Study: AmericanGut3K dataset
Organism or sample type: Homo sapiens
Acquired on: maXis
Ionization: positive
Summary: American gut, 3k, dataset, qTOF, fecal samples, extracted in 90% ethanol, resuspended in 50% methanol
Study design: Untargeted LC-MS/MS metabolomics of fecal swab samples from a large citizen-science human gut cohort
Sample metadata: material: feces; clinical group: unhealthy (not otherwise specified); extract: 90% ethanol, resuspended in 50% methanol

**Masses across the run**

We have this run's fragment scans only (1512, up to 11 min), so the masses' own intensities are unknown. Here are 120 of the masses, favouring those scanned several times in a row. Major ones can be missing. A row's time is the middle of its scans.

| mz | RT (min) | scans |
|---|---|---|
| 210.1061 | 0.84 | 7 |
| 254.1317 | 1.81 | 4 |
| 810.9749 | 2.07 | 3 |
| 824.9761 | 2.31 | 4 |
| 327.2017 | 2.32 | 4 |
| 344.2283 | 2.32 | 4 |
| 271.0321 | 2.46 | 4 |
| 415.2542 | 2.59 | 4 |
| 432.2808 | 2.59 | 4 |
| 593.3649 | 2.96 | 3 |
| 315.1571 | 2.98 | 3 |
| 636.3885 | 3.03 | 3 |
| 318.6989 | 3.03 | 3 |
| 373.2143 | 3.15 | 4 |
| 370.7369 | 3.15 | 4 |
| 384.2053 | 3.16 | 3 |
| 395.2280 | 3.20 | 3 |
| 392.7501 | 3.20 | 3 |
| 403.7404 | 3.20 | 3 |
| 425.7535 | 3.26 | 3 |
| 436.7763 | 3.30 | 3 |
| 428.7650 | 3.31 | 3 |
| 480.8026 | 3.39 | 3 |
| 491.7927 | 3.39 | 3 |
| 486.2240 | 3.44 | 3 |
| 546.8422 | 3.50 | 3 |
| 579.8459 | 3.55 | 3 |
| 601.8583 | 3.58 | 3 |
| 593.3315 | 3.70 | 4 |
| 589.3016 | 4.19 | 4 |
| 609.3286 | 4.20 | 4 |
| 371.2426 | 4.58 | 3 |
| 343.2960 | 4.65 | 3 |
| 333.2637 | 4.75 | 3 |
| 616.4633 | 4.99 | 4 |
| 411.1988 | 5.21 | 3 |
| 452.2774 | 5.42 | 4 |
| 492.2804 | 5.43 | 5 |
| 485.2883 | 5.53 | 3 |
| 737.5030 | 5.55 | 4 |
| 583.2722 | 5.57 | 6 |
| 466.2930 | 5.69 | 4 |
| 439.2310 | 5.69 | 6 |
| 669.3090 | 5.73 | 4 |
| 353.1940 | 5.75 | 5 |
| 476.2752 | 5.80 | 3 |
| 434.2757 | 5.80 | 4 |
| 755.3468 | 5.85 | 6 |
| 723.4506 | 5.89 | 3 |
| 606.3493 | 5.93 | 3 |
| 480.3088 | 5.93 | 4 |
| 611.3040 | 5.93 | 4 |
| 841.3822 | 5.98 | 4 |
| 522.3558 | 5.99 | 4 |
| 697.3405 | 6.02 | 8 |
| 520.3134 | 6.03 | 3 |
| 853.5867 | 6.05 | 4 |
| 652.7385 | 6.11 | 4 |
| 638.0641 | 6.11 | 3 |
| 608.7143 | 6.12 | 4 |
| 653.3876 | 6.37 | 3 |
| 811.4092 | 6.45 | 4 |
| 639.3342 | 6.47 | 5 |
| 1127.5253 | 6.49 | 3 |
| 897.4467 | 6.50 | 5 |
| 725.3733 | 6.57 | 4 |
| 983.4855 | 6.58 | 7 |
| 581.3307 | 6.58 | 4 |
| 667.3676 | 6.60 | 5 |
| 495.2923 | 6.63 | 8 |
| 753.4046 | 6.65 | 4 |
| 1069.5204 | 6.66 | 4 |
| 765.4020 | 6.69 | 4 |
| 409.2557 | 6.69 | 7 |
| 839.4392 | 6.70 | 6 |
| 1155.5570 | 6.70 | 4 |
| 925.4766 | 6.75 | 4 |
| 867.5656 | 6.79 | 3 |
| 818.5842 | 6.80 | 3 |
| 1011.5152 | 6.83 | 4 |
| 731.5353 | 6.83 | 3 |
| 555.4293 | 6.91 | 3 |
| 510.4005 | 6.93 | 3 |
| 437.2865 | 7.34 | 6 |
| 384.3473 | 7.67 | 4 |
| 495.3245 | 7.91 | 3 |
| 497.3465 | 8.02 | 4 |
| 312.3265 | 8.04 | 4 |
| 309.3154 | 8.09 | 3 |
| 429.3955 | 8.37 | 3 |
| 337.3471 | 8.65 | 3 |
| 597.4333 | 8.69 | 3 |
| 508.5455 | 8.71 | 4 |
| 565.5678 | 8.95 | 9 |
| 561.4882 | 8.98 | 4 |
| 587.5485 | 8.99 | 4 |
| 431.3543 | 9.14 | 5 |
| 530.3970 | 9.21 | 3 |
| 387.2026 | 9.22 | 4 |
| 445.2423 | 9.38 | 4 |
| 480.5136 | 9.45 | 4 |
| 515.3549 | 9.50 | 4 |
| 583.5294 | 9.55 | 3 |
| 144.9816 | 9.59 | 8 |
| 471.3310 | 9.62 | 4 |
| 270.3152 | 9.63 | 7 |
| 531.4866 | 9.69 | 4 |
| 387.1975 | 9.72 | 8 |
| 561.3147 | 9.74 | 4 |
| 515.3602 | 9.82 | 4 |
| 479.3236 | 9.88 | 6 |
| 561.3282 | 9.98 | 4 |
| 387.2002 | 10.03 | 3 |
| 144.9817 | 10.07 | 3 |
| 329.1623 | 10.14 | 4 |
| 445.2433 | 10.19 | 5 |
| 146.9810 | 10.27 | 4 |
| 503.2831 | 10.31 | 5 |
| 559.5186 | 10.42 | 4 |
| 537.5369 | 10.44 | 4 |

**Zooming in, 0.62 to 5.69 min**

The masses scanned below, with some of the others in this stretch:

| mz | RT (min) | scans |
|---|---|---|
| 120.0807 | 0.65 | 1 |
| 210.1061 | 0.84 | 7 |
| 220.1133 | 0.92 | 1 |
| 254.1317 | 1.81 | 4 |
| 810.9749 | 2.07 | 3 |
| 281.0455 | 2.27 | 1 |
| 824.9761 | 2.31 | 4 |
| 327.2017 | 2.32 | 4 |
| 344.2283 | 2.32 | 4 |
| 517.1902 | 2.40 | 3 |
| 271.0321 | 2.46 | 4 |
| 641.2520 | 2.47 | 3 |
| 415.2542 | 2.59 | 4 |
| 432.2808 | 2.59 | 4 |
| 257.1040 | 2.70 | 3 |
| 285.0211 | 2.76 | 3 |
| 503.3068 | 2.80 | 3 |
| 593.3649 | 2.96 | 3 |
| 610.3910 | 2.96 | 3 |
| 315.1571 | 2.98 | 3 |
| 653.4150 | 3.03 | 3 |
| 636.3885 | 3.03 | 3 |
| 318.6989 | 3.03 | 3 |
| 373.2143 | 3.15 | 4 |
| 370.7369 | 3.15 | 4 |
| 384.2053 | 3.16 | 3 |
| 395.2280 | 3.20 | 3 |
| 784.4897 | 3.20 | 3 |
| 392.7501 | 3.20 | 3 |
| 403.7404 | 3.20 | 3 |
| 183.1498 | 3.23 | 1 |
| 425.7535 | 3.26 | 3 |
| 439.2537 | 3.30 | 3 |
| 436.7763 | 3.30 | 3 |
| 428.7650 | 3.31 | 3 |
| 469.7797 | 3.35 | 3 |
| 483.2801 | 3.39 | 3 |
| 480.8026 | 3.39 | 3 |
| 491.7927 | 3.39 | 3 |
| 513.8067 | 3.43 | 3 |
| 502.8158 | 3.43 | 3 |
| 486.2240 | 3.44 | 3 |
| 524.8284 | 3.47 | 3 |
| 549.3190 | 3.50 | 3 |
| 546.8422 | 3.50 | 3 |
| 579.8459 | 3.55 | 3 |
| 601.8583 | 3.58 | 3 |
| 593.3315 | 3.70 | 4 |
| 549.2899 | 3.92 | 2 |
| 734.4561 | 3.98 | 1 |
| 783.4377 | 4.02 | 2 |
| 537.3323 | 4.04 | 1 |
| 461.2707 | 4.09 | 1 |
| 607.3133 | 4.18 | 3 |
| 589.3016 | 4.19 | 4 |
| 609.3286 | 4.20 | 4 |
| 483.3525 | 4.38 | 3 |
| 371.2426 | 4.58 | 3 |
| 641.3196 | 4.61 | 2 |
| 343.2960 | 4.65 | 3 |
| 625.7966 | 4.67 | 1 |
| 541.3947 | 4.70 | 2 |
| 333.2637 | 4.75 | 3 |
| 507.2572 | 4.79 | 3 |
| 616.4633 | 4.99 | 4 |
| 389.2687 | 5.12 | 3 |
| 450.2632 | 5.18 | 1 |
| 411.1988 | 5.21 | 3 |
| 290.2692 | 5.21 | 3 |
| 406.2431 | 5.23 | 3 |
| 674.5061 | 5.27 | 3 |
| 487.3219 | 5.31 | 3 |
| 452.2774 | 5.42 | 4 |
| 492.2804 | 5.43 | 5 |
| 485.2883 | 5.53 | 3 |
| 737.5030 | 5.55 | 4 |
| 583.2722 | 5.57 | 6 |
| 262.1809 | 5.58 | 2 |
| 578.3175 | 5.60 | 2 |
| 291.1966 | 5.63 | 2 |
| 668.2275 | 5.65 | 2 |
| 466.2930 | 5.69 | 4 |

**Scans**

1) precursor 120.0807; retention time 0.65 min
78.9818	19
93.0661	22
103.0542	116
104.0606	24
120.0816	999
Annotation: Composition C8H10N+; not identified further.
Fragment ions: m/z 103.0542 C8H7+ loss of NH3; m/z 120.0816 precursor

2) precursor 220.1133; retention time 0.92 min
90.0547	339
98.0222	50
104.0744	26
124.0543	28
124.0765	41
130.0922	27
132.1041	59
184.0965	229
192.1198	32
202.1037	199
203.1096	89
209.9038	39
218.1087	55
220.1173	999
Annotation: No confident formula. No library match.

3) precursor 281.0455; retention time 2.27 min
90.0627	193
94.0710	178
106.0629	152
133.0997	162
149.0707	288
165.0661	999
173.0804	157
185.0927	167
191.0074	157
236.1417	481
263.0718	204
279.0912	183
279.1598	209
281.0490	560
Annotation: No confident formula. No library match.

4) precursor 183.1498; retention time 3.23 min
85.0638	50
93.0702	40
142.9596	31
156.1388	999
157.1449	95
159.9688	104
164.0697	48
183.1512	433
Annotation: Ion C10H19N2O+, likely [M+H]+ of C10H18N2O; structure open.
Fragment ions: m/z 85.0638 C5H9O+ loss of C5H10N2; m/z 93.0702 C7H9+ loss of C3H10N2O; m/z 156.1388 C9H18NO+ loss of HCN

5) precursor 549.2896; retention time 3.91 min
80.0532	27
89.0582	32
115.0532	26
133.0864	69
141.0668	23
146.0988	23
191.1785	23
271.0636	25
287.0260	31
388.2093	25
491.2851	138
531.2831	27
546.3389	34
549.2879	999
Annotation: Low-mass fragments fit 115.0532 C9H7+. No confident formula. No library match.

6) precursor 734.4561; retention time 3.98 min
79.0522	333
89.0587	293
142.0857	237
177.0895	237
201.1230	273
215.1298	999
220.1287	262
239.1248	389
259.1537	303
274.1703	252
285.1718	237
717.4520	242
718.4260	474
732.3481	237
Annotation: Ion formula probably C33H68NO16+. This scan alone may not settle the call.
Fragment ions: m/z 89.0587 C4H9O2+; m/z 177.0895 C11H13O2+; m/z 215.1298 C14H17NO+•; m/z 259.1537 C13H23O5+; m/z 274.1703 C21H22+•; m/z 285.1718 C18H23NO2+•

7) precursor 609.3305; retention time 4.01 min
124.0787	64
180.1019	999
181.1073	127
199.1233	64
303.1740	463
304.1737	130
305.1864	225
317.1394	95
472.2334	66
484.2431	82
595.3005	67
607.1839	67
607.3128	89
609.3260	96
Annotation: Ion C33H45N4O7+, likely [M+H]+ of C33H44N4O7; structure open. This scan alone may not settle the call.
Fragment ions: m/z 180.1019 C10H14NO2+; m/z 199.1233 C13H15N2+; m/z 303.1740 C22H23O+; m/z 304.1737 C14H26NO6+; m/z 305.1864 C17H25N2O3+; m/z 472.2334 C26H34NO7+ loss of C7H11N3; m/z 484.2431 C26H34N3O6+ loss of C7H11NO; m/z 609.3260 precursor
Chance of each structure for C33H44N4O7 [M+H]+: CCC1=C(C)C(Cc2[nH]c(Cc3[nH]c(CC4NC(=O)C(C)=C4CCO)c(C)c3CCC(=O)O)c(CCC(=O)O)c2C)NC1=O 0.22; CC=C1C(=O)NC(Cc2[nH]c(Cc3[nH]c(=CC4NC(=O)C(C)C4CC)c(=CO)c3CCC(=O)O)c(CCC(=O)O)c2C)C1C 0.03; CCC1C(=O)NC(Cc2[nH]c(Cc3[nH]c(C=C4NC(=O)C(C)C4CC)c(C)c3CCC(=O)O)c(CCC(=O)O)c2C)C1=CO 0.03; something else 0.72

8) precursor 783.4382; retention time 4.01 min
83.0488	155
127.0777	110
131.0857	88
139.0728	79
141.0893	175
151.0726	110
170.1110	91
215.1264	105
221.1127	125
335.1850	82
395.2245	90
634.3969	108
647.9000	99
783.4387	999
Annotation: Ion formula probably C35H68NaO17+. This ion alone may not settle the call.

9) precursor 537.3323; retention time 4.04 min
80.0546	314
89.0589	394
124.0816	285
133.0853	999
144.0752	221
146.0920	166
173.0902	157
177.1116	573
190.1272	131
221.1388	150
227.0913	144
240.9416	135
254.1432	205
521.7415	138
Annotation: Low-mass fragments fit 89.0589 C4H9O2+. Commonly read as 89.0589 (polyethylene glycol unit), though other structures fit. No confident formula. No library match.

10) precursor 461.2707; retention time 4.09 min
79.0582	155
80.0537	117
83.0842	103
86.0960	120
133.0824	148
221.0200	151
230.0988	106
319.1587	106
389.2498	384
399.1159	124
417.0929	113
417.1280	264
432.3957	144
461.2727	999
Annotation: Low-mass fragments fit 86.0960 C5H12N+. Commonly read as 86.0960 (leucine or isoleucine immonium), though other structures fit. No confident formula. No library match.

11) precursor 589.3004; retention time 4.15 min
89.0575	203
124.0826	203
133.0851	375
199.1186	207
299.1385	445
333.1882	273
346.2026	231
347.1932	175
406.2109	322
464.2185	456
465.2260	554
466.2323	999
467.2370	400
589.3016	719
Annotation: Ion formula probably C33H41N4O6+. Likely class: Tetrapyrroles and derivatives. This scan alone may not settle the call.
Fragment ions: m/z 199.1186 C8H15N4O2+; m/z 299.1385 C17H19N2O3+; m/z 347.1932 C14H27N4O6+; m/z 406.2109 C24H28N3O3+ loss of C9H13NO3; m/z 465.2260 C28H33O6+ loss of C5H8N4; m/z 466.2323 C26H32N3O5+ loss of C7H9NO; m/z 589.3016 precursor

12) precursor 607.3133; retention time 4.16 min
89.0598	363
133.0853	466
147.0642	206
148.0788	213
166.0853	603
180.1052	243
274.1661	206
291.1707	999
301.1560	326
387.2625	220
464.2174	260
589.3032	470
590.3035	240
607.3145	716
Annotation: Ion formula probably C33H43N4O7+. Likely class: Tetrapyrroles and derivatives. This scan alone may not settle the call.
Fragment ions: m/z 147.0642 C6H11O4+; m/z 166.0853 C9H12NO2+; m/z 274.1661 C13H24NO5+; m/z 291.1707 C16H23N2O3+; m/z 301.1560 C20H19N3+•; m/z 387.2625 C23H35N2O3+; m/z 464.2174 C26H30N3O5+ loss of C7H13NO2; m/z 589.3032 C33H41N4O6+ loss of H2O; m/z 607.3145 precursor

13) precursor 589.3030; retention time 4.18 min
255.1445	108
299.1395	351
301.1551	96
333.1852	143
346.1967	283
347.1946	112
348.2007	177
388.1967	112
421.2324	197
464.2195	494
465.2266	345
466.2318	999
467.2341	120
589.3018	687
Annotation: Ion C33H41N4O6+, likely [M+H]+ of C33H40N4O6; structure open. Likely class: Tetrapyrroles and derivatives.
Fragment ions: m/z 255.1445 C11H19N4O3+; m/z 299.1395 C17H19N2O3+; m/z 301.1551 C17H21N2O3+; m/z 333.1852 C23H25O2+; m/z 346.1967 C15H28N3O6+; m/z 347.1946 C19H27N2O4+; m/z 388.1967 C21H28N2O5+•; m/z 421.2324 C22H33N2O6+ loss of C11H8N2; m/z 465.2266 C28H33O6+ loss of C5H8N4; m/z 466.2318 C26H32N3O5+ loss of C7H9NO; m/z 589.3018 precursor
Chance of each structure for C33H40N4O6 [M+H]+: C=CC1=C(C)C(CC2=NC(=Cc3[nH]c(CC4NC(=O)C(C)=C4CC)c(C)c3CCC(=O)O)C(CCC(=O)O)=C2C)NC1=O 0.34; CCC1=C(C)C(C=c2[nH]c(=Cc3[nH]c(CC4NC(=O)C(C)=C4CC)c(C)c3CCC(=O)O)c(CCC(=O)O)c2C)=NC1=O 0.06; CCC1=C(C)C(=CC2=NC(=Cc3[nH]c(CC4NC(=O)C(C)=C4CC)c(C)c3CCC(=O)O)C(CCC(=O)O)=C2C)NC1=O (in silico) 0.03; something else 0.57

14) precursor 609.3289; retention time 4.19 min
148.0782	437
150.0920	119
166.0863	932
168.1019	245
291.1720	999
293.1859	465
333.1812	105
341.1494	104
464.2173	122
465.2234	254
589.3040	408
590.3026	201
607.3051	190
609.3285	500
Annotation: Ion C33H45N4O7+, likely [M+H]+ of C33H44N4O7; structure open.
Fragment ions: m/z 150.0920 C9H12NO+; m/z 166.0863 C9H12NO2+; m/z 168.1019 C9H14NO2+; m/z 293.1859 C16H25N2O3+; m/z 333.1812 C18H25N2O4+; m/z 341.1494 C19H21N2O4+; m/z 464.2173 C26H30N3O5+ loss of C7H15NO2; m/z 465.2234 C28H33O6+ loss of C5H12N4O; m/z 609.3285 precursor

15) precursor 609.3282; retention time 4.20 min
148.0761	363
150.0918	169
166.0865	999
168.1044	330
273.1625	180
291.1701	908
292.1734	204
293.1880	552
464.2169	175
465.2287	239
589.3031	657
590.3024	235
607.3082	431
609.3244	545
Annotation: Ion C33H45N4O7+, likely [M+H]+ of C33H44N4O7; structure open.
Fragment ions: m/z 148.0761 C9H10NO+; m/z 150.0918 C9H12NO+; m/z 166.0865 C9H12NO2+; m/z 273.1625 C21H21+; m/z 291.1701 C16H23N2O3+; m/z 464.2169 C26H30N3O5+ loss of C7H15NO2; m/z 609.3244 precursor

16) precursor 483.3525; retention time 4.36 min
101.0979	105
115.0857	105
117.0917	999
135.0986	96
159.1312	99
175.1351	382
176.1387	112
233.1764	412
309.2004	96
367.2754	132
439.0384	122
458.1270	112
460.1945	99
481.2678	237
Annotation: Likely PPG (8), CC(O)COC(C)COC(C)COC(C)COC(C)COC(C)COC(C)COC(C)CO (C24H50O9, [M+H]+).

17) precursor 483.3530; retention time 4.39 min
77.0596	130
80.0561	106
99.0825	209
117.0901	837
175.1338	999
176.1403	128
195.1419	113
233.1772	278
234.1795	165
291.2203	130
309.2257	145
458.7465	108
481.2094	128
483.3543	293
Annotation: Composition C24H51O9+; not identified further.

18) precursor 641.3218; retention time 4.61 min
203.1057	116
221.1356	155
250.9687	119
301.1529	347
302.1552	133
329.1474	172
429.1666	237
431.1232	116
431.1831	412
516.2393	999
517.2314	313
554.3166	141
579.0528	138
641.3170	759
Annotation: No confident formula. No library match.

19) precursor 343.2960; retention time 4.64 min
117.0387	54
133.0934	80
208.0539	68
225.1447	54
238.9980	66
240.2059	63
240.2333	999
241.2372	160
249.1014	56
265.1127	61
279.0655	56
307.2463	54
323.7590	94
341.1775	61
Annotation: Composition C19H39N2O3+; not identified further. This scan alone may not settle the call.

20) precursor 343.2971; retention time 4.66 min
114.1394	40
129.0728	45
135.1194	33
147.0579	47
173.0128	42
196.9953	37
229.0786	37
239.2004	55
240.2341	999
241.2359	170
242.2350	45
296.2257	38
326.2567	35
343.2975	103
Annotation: Composition C19H39N2O3+; not identified further. This scan alone may not settle the call.

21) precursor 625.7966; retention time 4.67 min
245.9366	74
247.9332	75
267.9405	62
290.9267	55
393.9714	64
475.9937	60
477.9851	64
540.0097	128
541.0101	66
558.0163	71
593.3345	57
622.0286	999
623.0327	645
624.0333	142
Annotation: Reads as inorganic or metal-containing ion.

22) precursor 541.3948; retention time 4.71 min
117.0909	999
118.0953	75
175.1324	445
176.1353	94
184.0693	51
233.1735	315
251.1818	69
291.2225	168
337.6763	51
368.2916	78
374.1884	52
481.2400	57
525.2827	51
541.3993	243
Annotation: Likely PPG (9), CC(O)COC(C)COC(C)COC(C)COC(C)COC(C)COC(C)COC(C)COC(C)CO (C27H56O10, [M+H]+). Likely class: Organooxygen compounds.
Fragment ions: m/z 117.0909 C6H13O2+; m/z 175.1324 C9H19O3+; m/z 233.1735 C12H25O4+; m/z 541.3993 precursor
Chance of each structure for C27H56O10 [M+H]+: PPG (9), CC(O)COC(C)COC(C)COC(C)COC(C)COC(C)COC(C)COC(C)COC(C)CO 0.83; something else 0.17

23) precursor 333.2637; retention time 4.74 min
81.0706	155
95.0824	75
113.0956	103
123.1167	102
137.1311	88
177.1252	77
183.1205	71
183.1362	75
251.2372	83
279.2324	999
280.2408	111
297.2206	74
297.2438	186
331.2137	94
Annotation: Composition C18H37O5+; not identified further. This scan alone may not settle the call.
Fragment ions: m/z 81.0706 C6H9+; m/z 113.0956 C7H13O+; m/z 123.1167 C9H15+; m/z 251.2372 C17H31O+; m/z 279.2324 C18H31O2+ loss of 3 H2O
Chance of each structure for C18H36O5 [M+H]+: Isophloionolic acid, O=C(O)CCCCCCCC(O)C(O)CCCCCCCCO 0.11; 9,10,12-trihydroxyoctadecanoic acid, CCCCCCC(O)CC(O)C(O)CCCCCCCC(=O)O 0.04; 9,10,13-trihydroxystearic acid, CCCCCC(O)CCC(O)C(O)CCCCCCCC(=O)O 0.03; something else 0.82

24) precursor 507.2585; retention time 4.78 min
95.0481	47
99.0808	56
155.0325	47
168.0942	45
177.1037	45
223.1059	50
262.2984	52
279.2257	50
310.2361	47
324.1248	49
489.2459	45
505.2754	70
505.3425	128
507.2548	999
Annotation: Losses from the precursor: H2O to 489.2459. Low-mass fragments fit 99.0808 C6H11O+. No confident formula. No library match.

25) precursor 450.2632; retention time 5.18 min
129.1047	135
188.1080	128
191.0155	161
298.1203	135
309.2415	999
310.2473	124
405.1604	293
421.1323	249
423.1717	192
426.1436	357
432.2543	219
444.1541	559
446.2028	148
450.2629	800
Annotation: lysophosphatidylethanolamine; LPE 16:2; C21H40NO7P; [M+H]+. The chain is known only by its carbons and double bonds.
Fragment ions: m/z 309.2415 C19H33O3+ loss of C2H8NO4P; m/z 450.2629 precursor

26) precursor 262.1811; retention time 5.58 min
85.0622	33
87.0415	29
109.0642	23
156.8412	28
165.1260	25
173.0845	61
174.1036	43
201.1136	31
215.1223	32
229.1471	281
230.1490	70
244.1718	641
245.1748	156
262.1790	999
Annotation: Ion formula probably C16H24NO2+. This scan alone may not settle the call.

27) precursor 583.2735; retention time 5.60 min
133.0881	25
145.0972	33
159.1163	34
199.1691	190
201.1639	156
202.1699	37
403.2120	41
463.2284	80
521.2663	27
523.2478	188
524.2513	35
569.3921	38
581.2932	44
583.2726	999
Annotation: Ion formula probably C27H44NaO12+.
Fragment ions: m/z 159.1163 C12H15+; m/z 199.1691 C12H23O2+; m/z 201.1639 C15H21+; m/z 463.2284 C23H36NaO8+ loss of C4H8O4; m/z 523.2478 C25H40NaO10+ loss of C2H4O2; m/z 583.2726 precursor

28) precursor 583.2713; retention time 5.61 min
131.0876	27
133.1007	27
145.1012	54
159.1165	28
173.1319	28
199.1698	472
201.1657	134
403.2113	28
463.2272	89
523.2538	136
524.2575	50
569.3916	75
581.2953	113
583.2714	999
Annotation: Ion formula probably C27H44NaO12+.
Fragment ions: m/z 145.1012 C11H13+; m/z 159.1165 C12H15+; m/z 173.1319 C13H17+; m/z 199.1698 C12H23O2+; m/z 463.2272 C23H36NaO8+ loss of C4H8O4; m/z 523.2538 C27H39O10+; m/z 583.2714 precursor

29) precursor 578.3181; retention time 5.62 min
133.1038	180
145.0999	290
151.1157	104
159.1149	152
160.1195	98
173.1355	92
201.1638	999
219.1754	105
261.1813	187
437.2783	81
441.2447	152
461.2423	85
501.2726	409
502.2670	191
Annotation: Ion formula probably C27H48NO12+. This scan alone may not settle the call.
Fragment ions: m/z 145.0999 C11H13+; m/z 201.1638 C15H21+; m/z 441.2447 C23H37O8+ loss of C4H11NO4
Chance of each structure for C27H44O12 [M+NH4]+: CC(C)C1CCC(COC2OC(CO)C(O)C(O)C2O)=C2CCC(COC3OC(CO)C(O)C(O)C3O)=CC21 0.08; CC1=CC2C(=C(COC3OC(CO)C(O)C(O)C3O)CCC2C(C)COC2OC(CO)C(O)C(O)C2O)CC1 0.04; something else 0.88

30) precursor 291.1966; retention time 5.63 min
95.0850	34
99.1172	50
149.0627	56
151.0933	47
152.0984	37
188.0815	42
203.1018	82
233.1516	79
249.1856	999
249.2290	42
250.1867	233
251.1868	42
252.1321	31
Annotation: Composition C18H27O3+; not identified further. This scan alone may not settle the call.
Fragment ions: m/z 99.1172 C7H15+ loss of C11H12O3; m/z 249.1856 C16H25O2+ loss of C2H2O
Chance of each structure for C18H26O3 [M+H]+: Octinoxate, CCCCC(CC)COC(=O)C=Cc1ccc(OC)cc1 0.23; COc1cc(C)c(OC(C)=O)c2c1C(C)CCC2C(C)C 0.03; something else 0.74

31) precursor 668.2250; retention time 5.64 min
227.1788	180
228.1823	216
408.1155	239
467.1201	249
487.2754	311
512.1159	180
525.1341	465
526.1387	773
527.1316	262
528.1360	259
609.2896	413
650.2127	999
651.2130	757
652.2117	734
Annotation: Losses from the precursor: H2O to 650.2127. No confident formula. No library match.

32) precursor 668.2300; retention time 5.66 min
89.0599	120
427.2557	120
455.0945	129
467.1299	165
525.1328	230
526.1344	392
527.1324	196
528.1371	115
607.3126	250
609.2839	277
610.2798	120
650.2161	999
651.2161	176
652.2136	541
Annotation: Losses from the precursor: H2O to 650.2161. Low-mass fragments fit 89.0599 C4H9O2+. No confident formula. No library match.

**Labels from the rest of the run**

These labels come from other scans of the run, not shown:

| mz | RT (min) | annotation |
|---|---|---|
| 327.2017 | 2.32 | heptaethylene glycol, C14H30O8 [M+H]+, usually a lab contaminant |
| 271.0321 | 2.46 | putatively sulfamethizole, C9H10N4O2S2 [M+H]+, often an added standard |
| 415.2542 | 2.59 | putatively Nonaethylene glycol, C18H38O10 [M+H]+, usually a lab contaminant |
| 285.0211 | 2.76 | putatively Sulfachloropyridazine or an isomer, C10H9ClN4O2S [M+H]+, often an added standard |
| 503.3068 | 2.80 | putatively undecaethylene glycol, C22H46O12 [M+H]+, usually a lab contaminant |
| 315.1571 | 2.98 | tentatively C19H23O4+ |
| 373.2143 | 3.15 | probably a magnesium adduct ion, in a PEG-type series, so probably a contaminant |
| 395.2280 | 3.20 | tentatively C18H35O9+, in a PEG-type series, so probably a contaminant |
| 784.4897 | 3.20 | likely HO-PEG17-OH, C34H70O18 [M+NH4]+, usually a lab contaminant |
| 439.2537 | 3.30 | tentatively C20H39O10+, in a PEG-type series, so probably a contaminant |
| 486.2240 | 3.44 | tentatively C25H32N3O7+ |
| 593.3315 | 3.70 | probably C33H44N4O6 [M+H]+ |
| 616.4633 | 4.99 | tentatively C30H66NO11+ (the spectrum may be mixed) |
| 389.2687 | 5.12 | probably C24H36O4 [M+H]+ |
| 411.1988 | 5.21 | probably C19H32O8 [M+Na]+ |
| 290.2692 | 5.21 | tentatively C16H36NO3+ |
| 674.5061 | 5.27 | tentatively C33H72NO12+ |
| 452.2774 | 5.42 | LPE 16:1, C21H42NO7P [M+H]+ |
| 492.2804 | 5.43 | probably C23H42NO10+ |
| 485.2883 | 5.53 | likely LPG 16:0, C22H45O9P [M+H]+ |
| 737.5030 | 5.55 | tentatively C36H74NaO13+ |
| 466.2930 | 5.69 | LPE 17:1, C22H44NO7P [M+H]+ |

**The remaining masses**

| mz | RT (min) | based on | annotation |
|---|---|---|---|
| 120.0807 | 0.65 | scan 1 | C8H10N+ |
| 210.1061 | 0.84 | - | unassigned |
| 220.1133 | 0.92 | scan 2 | unassigned |
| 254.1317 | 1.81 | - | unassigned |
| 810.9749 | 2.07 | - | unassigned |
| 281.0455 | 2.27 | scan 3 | unassigned |
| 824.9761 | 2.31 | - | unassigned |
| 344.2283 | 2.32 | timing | probably [M+NH4]+ of the molecule that gives 327.2017 (heptaethylene glycol), usually a lab contaminant |
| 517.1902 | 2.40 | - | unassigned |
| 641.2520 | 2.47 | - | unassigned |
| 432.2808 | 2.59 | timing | probably [M+NH4]+ of the molecule that gives 415.2542 (putatively Nonaethylene glycol), usually a lab contaminant |
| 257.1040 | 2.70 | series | probably a PEG-type polymer or detergent, one of a series 44.026 Da apart in neutral mass |
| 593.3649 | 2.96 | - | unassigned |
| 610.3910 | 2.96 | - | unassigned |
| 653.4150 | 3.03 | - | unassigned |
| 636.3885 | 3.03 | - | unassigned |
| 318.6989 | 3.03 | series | probably a PEG-type polymer or detergent, one of a series 44.026 Da apart in neutral mass |
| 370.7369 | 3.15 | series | probably a PEG-type polymer or detergent, one of a series 44.026 Da apart in neutral mass |
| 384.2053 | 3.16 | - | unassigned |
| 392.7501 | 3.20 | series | probably a PEG-type polymer or detergent, one of a series 44.026 Da apart in neutral mass |
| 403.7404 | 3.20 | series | probably a PEG-type polymer or detergent, one of a series 44.026 Da apart in neutral mass |
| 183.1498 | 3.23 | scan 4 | probably C10H18N2O [M+H]+ |
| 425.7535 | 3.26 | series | probably a PEG-type polymer or detergent, one of a series 44.026 Da apart in neutral mass |
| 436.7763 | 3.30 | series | probably a PEG-type polymer or detergent, one of a series 44.026 Da apart in neutral mass |
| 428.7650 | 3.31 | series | probably a PEG-type polymer or detergent, one of a series 44.026 Da apart in neutral mass |
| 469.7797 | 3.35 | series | probably a PEG-type polymer or detergent, one of a series 44.026 Da apart in neutral mass |
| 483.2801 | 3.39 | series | probably a PEG-type polymer or detergent, one of a series 44.026 Da apart in neutral mass |
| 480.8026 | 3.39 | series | probably a PEG-type polymer or detergent, one of a series 44.026 Da apart in neutral mass |
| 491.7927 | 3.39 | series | probably a PEG-type polymer or detergent, one of a series 44.026 Da apart in neutral mass |
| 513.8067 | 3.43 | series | probably a PEG-type polymer or detergent, one of a series 44.026 Da apart in neutral mass |
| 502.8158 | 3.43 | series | probably a PEG-type polymer or detergent, one of a series 44.026 Da apart in neutral mass |
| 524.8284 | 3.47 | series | probably a PEG-type polymer or detergent, one of a series 44.026 Da apart in neutral mass |
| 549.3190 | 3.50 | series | probably a PEG-type polymer or detergent, one of a series 44.026 Da apart in neutral mass |
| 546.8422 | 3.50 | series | probably a PEG-type polymer or detergent, one of a series 44.026 Da apart in neutral mass |
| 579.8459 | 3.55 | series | probably a PEG-type polymer or detergent, one of a series 44.026 Da apart in neutral mass |
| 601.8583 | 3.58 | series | probably a PEG-type polymer or detergent, one of a series 44.026 Da apart in neutral mass |
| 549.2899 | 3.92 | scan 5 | unassigned |
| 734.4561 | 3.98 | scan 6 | tentatively C33H68NO16+ |
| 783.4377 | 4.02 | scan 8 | tentatively C35H68NaO17+ |
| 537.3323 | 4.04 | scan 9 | unassigned |
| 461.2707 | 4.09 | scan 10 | unassigned |
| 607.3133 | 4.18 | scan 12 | tentatively C33H43N4O7+ |
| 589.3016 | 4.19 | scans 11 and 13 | probably C33H40N4O6 [M+H]+ |
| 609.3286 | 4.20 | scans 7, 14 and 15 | probably C33H44N4O7 [M+H]+ |
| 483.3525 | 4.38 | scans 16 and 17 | likely PPG (8), C24H50O9 [M+H]+, usually a lab contaminant |
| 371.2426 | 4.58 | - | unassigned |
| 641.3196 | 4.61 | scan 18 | unassigned |
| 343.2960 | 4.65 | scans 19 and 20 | probably C19H39N2O3+ |
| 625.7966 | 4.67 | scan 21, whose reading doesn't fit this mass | unassigned |
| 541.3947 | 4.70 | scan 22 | likely PPG (9), C27H56O10 [M+H]+, usually a lab contaminant |
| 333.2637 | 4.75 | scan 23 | probably C18H37O5+ |
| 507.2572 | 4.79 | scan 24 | unassigned |
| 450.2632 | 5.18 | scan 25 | LPE 16:2, C21H40NO7P [M+H]+ |
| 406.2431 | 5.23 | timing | probably [M+NH4]+ of the molecule that gives 411.1988 (C19H32O8) |
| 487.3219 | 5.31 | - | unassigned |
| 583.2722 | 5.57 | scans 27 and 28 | tentatively C27H44NaO12+ |
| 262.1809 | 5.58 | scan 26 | tentatively C16H24NO2+ |
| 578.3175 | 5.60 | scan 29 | tentatively C27H48NO12+ |
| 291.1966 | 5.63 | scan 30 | probably C18H27O3+ |
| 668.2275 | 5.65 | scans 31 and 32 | unassigned |

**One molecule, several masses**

- At 2.32 min, 2 masses probably come from one molecule, heptaethylene glycol (C14H30O8), usually a lab contaminant: 327.2017 [M+H]+ and 344.2283 [M+NH4]+.
- At 2.59 min, 2 masses probably come from one molecule, putatively Nonaethylene glycol (C18H38O10), usually a lab contaminant: 415.2542 [M+H]+ and 432.2808 [M+NH4]+.
- At 5.21 min, 2 masses probably come from one molecule, C19H32O8: 411.1988 [M+Na]+ and 406.2431 [M+NH4]+.